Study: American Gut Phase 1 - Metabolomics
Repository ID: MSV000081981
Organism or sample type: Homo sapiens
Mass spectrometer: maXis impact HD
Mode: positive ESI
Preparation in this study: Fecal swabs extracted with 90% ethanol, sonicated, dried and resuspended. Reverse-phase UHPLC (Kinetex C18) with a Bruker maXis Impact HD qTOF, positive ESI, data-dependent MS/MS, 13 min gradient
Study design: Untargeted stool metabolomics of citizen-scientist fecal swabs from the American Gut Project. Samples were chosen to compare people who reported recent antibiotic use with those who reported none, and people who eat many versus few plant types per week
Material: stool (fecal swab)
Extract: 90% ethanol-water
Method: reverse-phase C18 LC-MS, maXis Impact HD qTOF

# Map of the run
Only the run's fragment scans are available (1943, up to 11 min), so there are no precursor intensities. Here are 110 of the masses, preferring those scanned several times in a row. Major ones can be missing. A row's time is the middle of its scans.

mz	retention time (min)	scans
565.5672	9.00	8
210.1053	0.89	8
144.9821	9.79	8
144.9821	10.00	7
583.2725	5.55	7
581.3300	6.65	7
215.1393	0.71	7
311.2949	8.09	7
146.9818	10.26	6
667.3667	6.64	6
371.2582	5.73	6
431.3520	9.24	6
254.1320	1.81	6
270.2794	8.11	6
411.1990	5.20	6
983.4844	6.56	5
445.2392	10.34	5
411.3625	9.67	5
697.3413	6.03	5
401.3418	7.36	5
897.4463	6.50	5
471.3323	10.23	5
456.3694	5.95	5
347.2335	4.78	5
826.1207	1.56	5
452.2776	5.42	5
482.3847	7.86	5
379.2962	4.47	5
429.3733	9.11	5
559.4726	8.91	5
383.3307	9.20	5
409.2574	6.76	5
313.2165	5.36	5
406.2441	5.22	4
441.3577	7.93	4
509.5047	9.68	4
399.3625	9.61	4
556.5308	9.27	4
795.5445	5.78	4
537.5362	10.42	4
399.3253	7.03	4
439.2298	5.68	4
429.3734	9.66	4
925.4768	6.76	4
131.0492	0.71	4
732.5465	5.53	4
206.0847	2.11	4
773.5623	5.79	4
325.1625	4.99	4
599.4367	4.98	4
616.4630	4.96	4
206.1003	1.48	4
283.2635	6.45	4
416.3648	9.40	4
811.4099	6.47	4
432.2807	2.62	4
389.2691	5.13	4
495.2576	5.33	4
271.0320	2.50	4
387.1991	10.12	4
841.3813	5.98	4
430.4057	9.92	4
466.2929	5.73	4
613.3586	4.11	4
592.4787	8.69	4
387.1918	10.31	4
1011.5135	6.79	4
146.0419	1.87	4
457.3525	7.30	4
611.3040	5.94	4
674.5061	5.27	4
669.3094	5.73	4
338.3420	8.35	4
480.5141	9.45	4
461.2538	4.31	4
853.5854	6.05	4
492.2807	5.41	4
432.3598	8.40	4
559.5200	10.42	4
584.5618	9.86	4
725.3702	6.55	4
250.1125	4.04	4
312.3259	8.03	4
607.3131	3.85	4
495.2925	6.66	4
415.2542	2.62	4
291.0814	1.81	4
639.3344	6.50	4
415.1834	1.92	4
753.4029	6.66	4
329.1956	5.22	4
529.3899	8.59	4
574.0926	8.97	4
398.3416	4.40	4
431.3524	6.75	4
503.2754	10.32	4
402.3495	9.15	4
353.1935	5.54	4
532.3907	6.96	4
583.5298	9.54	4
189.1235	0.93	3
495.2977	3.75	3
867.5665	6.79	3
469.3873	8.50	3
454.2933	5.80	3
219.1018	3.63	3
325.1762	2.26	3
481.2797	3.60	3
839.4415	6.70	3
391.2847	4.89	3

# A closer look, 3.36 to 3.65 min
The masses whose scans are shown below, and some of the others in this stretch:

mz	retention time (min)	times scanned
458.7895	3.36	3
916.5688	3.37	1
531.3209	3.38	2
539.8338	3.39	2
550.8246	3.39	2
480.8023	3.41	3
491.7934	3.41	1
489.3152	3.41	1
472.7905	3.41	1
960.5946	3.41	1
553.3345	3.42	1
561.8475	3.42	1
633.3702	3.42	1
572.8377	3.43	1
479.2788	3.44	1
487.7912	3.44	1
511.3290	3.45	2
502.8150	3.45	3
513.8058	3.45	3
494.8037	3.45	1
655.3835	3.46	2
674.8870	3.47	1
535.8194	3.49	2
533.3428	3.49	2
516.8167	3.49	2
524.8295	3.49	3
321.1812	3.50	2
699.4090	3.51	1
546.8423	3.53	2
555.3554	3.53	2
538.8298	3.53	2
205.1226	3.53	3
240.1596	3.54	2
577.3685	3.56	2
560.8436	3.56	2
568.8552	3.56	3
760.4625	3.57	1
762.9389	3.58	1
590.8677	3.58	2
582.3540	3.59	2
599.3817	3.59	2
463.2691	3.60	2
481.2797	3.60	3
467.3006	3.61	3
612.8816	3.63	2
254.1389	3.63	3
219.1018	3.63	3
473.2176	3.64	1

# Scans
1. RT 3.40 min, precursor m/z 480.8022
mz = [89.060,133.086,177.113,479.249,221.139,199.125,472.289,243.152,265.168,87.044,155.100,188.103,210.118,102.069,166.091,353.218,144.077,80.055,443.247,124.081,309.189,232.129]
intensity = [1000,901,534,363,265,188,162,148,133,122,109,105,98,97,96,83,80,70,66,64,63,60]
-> Low-mass fragments fit 89.060 C4H9O2+, 87.044 C4H7O2+. Commonly read as 89.060 (polyethylene glycol unit), though other structures fit.

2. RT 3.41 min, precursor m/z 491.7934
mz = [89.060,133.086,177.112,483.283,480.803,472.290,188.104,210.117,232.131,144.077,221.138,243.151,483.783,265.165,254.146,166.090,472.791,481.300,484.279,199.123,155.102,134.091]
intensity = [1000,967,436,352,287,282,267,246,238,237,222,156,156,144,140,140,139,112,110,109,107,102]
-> Low-mass fragments fit 89.060 C4H9O2+. Commonly read as 89.060 (polyethylene glycol unit), though other structures fit.

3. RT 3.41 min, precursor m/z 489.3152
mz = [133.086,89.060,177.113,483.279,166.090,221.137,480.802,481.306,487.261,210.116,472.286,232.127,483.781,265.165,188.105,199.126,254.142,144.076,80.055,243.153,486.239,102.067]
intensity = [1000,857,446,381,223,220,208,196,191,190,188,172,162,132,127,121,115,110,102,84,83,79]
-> Precursor loses NH3 to 472.286. Low-mass fragments fit 144.076 C5H10N3O2+, 89.060 C4H9O2+. Commonly read as 89.060 (polyethylene glycol unit), though other structures fit.

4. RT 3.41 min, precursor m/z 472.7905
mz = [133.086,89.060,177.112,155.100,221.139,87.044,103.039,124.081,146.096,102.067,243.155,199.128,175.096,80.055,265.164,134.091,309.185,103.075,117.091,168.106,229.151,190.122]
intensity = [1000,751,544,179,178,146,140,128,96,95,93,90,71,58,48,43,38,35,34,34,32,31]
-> Low-mass fragments fit 146.096 C10H12N+, 103.039 C4H7O3+, 89.060 C4H9O2+, 87.044 C4H7O2+. Commonly read as 89.060 (polyethylene glycol unit), though other structures fit.

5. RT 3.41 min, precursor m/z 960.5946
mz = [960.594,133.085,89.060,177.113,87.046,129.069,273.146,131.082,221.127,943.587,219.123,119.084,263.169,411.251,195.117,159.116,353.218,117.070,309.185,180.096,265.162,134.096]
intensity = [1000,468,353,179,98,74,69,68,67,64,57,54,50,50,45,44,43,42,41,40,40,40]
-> Tentatively OCCOCCOCCOCCOCCOCCOCCOCCOCCOCCOCCOCCOCCOCCOCCOCCOCCOCCOCCOCCOCCO (C42H86O22, [M+NH4]+). This scan alone may not settle the call. (p = 0.66).
Annotated peaks: 89.060 = C4H9O2+ | 117.070 = C9H9+ | 129.069 = C10H9+ | 159.116 = C12H15+ | 195.117 = C15H15+ | 219.123 = C10H19O5+ | 273.146 = C17H21O3+ | 309.185 = C21H25O2+ | 353.218 = C16H33O8+ | 411.251 = C26H35O4+ | 960.594 = C42H90NO22+ precursor
Chance of each structure for C42H86O22 [M+NH4]+: OCCOCCOCCOCCOCCOCCOCCOCCOCCOCCOCCOCCOCCOCCOCCOCCOCCOCCOCCOCCOCCO 0.66 | not listed 0.34

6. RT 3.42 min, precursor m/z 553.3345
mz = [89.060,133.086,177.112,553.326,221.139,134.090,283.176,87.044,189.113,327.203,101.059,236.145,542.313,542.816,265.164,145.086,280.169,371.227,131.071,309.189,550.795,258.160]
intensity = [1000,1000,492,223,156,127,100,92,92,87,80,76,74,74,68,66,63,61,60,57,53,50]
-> Low-mass fragments fit 145.086 C7H13O3+, 131.071 C6H11O3+, 89.060 C4H9O2+, 87.044 C4H7O2+. Commonly read as 89.060 (polyethylene glycol unit), though other structures fit.

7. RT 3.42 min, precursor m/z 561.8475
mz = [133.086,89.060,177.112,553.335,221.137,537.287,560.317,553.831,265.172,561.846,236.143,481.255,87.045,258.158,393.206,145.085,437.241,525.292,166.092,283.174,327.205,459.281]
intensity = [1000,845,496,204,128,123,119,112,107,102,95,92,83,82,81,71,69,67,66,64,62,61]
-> Low-mass fragments fit 89.060 C4H9O2+, 87.045 C4H7O2+. Commonly read as 89.060 (polyethylene glycol unit), though other structures fit.

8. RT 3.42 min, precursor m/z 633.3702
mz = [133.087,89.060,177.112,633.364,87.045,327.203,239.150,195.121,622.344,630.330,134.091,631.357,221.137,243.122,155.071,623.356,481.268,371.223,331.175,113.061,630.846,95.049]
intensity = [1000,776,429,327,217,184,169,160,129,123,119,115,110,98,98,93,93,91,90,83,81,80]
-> Tentatively COC(=O)CCOCCOCCOCCOCCOCCOCCOCCOCCOCCOCCOCCOCCO (C28H56O15, [M+H]+). This scan alone may not settle the call. (p = 0.62).
Annotated peaks: 87.045 = C4H7O2+ | 89.060 = C4H9O2+ | 95.049 = C6H7O+ | 155.071 = C8H11O3+ | 177.112 = C8H17O4+ | 221.137 = C10H21O5+ | 243.122 = C12H19O5+ | 327.203 = C14H31O8+ | 331.175 = C16H27O7+
Chance of each structure for C28H56O15 [M+H]+: COC(=O)CCOCCOCCOCCOCCOCCOCCOCCOCCOCCOCCOCCOCCO 0.62 | not listed 0.38

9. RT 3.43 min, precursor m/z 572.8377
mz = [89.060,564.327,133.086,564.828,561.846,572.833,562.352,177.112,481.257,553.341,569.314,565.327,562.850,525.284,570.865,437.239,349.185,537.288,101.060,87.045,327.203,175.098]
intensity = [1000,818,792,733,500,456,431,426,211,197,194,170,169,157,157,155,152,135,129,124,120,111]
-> Low-mass fragments fit 89.060 C4H9O2+, 87.045 C4H7O2+. Commonly read as 89.060 (polyethylene glycol unit), though other structures fit.

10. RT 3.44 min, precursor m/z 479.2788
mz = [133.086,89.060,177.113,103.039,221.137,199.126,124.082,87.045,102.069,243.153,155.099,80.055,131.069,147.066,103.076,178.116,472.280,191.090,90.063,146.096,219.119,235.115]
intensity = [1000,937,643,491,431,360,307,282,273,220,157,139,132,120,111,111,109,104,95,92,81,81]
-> Low-mass fragments fit 146.096 C10H12N+, 103.076 C5H11O2+, 103.039 C4H7O3+, 89.060 C4H9O2+, 87.045 C4H7O2+. Commonly read as 89.060 (polyethylene glycol unit), though other structures fit.

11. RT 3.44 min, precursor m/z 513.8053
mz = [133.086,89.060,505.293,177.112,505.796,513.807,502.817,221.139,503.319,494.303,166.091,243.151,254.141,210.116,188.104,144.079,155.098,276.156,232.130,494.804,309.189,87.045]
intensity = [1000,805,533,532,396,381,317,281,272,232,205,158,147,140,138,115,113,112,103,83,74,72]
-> Low-mass fragments fit 89.060 C4H9O2+, 87.045 C4H7O2+. Commonly read as 89.060 (polyethylene glycol unit), though other structures fit.

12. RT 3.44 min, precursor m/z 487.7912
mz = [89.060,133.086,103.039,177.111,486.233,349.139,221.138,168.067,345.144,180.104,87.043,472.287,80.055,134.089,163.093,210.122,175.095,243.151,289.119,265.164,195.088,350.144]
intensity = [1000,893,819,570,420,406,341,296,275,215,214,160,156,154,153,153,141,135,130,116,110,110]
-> Low-mass fragments fit 103.039 C4H7O3+, 89.060 C4H9O2+, 87.043 C4H7O2+. Commonly read as 89.060 (polyethylene glycol unit), though other structures fit.

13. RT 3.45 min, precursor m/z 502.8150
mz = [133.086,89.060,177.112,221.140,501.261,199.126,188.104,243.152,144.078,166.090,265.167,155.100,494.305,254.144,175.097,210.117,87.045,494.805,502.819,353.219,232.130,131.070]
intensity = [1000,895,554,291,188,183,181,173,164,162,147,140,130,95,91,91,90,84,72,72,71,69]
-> Low-mass fragments fit 131.070 C6H11O3+, 89.060 C4H9O2+. Commonly read as 89.060 (polyethylene glycol unit), though other structures fit.

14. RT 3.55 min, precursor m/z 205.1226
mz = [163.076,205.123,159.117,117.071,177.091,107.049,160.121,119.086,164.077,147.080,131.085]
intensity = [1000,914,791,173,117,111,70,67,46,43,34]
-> The ion is C13H17O2+. (p = 1.00). Class: Phenylpropanoic acids.
Annotated peaks: 107.049 = C7H7O+ (loss of C6H10O) | 117.071 = C9H9+ (loss of C4H8O2) | 119.086 = C9H11+ (loss of C4H6O2) | 147.080 = C10H11O+ (loss of C3H6O) | 159.117 = C12H15+ (loss of CH2O2) | 163.076 = C10H11O2+ (loss of C3H6) | 177.091 = C11H13O2+ (loss of C2H4) | 205.123 = C13H17O2+ precursor

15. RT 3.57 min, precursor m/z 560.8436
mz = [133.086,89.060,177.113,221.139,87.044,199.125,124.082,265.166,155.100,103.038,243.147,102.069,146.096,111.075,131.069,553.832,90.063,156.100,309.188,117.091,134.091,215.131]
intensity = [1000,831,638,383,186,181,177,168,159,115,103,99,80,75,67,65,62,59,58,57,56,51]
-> Low-mass fragments fit 146.096 C10H12N+, 117.091 C6H13O2+, 103.038 C4H7O3+, 89.060 C4H9O2+, 87.044 C4H7O2+. Commonly read as 89.060 (polyethylene glycol unit), though other structures fit.

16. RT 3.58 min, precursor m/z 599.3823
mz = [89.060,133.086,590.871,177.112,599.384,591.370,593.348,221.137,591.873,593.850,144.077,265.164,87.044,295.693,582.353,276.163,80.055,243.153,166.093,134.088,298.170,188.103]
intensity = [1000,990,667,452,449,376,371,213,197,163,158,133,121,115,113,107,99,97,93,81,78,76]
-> Precursor loses NH3 to 582.353. Low-mass fragments fit 89.060 C4H9O2+, 87.044 C4H7O2+. Commonly read as 89.060 (polyethylene glycol unit), though other structures fit.

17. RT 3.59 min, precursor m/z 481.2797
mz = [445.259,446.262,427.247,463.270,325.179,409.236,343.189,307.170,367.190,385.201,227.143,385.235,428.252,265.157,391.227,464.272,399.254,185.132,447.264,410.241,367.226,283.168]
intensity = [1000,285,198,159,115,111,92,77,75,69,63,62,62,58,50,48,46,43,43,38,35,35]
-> Tentative composition C26H41O8+. (p = 0.64).
Annotated peaks: 185.132 = C14H17+ | 227.143 = C16H19O+ | 367.190 = C23H27O4+ | 385.201 = C23H29O5+ | 385.235 = C24H33O4+ | 391.227 = C26H31O3+ | 399.254 = C25H35O4+ | 409.236 = C26H33O4+ | 427.247 = C26H35O5+ (loss of 3 H2O) | 445.259 = C26H37O6+ (loss of 2 H2O) | 463.270 = C26H39O7+ (loss of H2O)

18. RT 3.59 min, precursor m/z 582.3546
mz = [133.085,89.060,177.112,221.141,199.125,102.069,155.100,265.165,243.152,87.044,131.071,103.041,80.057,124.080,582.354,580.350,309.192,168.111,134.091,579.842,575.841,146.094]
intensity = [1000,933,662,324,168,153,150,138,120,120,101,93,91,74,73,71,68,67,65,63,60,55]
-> Low-mass fragments fit 89.060 C4H9O2+, 87.044 C4H7O2+. Commonly read as 89.060 (polyethylene glycol unit), though other structures fit.

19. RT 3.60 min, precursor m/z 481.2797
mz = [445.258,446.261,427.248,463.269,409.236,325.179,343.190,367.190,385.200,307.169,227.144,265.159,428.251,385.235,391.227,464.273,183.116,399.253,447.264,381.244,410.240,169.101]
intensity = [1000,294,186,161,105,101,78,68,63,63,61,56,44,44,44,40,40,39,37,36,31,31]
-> Tentative composition C26H41O8+. (p = 0.64).
Annotated peaks: 183.116 = C14H15+ | 227.144 = C16H19O+ | 367.190 = C23H27O4+ | 385.200 = C23H29O5+ | 385.235 = C24H33O4+ | 391.227 = C26H31O3+ | 409.236 = C26H33O4+ | 427.248 = C26H35O5+ (loss of 3 H2O) | 445.258 = C26H37O6+ (loss of 2 H2O) | 463.269 = C26H39O7+ (loss of H2O)

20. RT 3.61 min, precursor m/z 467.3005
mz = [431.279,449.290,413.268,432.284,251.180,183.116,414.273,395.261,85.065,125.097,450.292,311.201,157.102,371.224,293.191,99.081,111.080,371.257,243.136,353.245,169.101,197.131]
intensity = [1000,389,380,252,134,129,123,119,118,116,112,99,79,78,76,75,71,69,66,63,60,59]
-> Likely formula C26H42O7 ([M+H]+, ion C26H43O7+). (p = 0.73).
Annotated peaks: 85.065 = C5H9O+ | 99.081 = C6H11O+ | 111.080 = C7H11O+ | 125.097 = C8H13O+ | 169.101 = C13H13+ | 183.116 = C14H15+ | 197.131 = C15H17+ | 251.180 = C19H23+ | 353.245 = C24H33O2+ | 371.257 = C24H35O3+ | 413.268 = C26H37O4+ (loss of 3 H2O) | 431.279 = C26H39O5+ (loss of 2 H2O) | 449.290 = C26H41O6+ (loss of H2O)

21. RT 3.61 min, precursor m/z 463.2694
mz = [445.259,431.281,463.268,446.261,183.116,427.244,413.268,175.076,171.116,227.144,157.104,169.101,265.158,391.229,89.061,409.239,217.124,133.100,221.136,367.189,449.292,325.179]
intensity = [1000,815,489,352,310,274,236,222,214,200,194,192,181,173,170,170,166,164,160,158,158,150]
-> Tentative composition C26H39O7+.

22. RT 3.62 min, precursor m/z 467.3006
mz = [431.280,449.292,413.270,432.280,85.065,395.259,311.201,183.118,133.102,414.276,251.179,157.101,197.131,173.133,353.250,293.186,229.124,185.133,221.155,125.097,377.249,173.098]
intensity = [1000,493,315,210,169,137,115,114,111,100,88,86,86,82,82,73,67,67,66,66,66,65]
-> Likely formula C26H42O7 ([M+H]+, ion C26H43O7+). (p = 0.73).
Annotated peaks: 85.065 = C5H9O+ | 125.097 = C8H13O+ | 157.101 = C12H13+ | 173.133 = C13H17+ | 197.131 = C15H17+ | 251.179 = C19H23+ | 377.249 = C26H33O2+ | 395.259 = C26H35O3+ | 413.270 = C26H37O4+ (loss of 3 H2O) | 431.280 = C26H39O5+ (loss of 2 H2O)

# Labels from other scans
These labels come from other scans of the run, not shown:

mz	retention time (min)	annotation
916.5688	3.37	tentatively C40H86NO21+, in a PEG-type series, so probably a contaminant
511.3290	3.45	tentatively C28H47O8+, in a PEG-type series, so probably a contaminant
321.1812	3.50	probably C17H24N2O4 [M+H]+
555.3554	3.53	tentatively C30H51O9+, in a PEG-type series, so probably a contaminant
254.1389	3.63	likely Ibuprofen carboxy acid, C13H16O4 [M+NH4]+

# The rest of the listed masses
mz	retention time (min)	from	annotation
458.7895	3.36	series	likely a PEG-type polymer or detergent, one of a series with steps of C2H4O
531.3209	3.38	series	likely a PEG-type polymer or detergent, one of a series with steps of C2H4O
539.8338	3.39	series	likely a PEG-type polymer or detergent, one of a series with steps of C2H4O
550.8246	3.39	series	likely a PEG-type polymer or detergent, one of a series with steps of C2H4O
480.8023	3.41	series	likely a PEG-type polymer or detergent, one of a series with steps of C2H4O
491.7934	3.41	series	likely a PEG-type polymer or detergent, one of a series with steps of C2H4O
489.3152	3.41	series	likely a PEG-type polymer or detergent, one of a series with steps of C2H4O
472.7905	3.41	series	likely a PEG-type polymer or detergent, one of a series with steps of C2H4O
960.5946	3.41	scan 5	tentatively OCCOCCOCCOCCOCCOCCOCCOCCOCCOCCOCCOCCOCCOCCOCCOCCOCCOCCOCCOCCOCCO, C42H86O22 [M+NH4]+, usually a lab contaminant
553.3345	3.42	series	likely a PEG-type polymer or detergent, one of a series with steps of C2H4O
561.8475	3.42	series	likely a PEG-type polymer or detergent, one of a series with steps of C2H4O
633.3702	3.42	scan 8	tentatively COC(=O)CCOCCOCCOCCOCCOCCOCCOCCOCCOCCOCCOCCOCCO, C28H56O15 [M+H]+, usually a lab contaminant
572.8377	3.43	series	likely a PEG-type polymer or detergent, one of a series with steps of C2H4O
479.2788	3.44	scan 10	unassigned
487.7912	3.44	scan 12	unassigned
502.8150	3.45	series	likely a PEG-type polymer or detergent, one of a series with steps of C2H4O
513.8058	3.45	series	likely a PEG-type polymer or detergent, one of a series with steps of C2H4O
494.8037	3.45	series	likely a PEG-type polymer or detergent, one of a series with steps of C2H4O
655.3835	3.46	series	likely a PEG-type polymer or detergent, one of a series with steps of C2H4O
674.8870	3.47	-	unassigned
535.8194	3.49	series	likely a PEG-type polymer or detergent, one of a series with steps of C2H4O
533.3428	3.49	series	likely a PEG-type polymer or detergent, one of a series with steps of C2H4O
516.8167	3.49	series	likely a PEG-type polymer or detergent, one of a series with steps of C2H4O
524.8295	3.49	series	likely a PEG-type polymer or detergent, one of a series with steps of C2H4O
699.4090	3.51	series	likely a PEG-type polymer or detergent, one of a series with steps of C2H4O
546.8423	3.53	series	likely a PEG-type polymer or detergent, one of a series with steps of C2H4O
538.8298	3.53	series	likely a PEG-type polymer or detergent, one of a series with steps of C2H4O
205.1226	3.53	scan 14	C13H17O2+
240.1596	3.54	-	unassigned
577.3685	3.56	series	likely a PEG-type polymer or detergent, one of a series with steps of C2H4O
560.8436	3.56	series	likely a PEG-type polymer or detergent, one of a series with steps of C2H4O
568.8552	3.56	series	likely a PEG-type polymer or detergent, one of a series with steps of C2H4O
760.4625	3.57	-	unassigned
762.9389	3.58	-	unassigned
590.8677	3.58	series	likely a PEG-type polymer or detergent, one of a series with steps of C2H4O
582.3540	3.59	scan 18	unassigned
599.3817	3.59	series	likely a PEG-type polymer or detergent, one of a series with steps of C2H4O
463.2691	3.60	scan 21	tentatively C26H39O7+
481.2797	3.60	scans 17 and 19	tentatively C26H41O8+
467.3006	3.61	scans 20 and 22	probably C26H42O7 [M+H]+, in a PEG-type series, so probably a contaminant
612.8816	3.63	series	likely a PEG-type polymer or detergent, one of a series with steps of C2H4O
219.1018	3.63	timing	probably [M+H-H2O]+ of the molecule that gives 254.1389 (likely Ibuprofen carboxy acid)
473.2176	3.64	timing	probably [2M+H]+ of the molecule that gives 254.1389 (likely Ibuprofen carboxy acid)

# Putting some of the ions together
- At 3.63 min, 3 masses probably come from one molecule, likely Ibuprofen carboxy acid (C13H16O4): 254.1389 [M+NH4]+, 219.1018 [M+H-H2O]+ and 473.2176 [2M+H]+.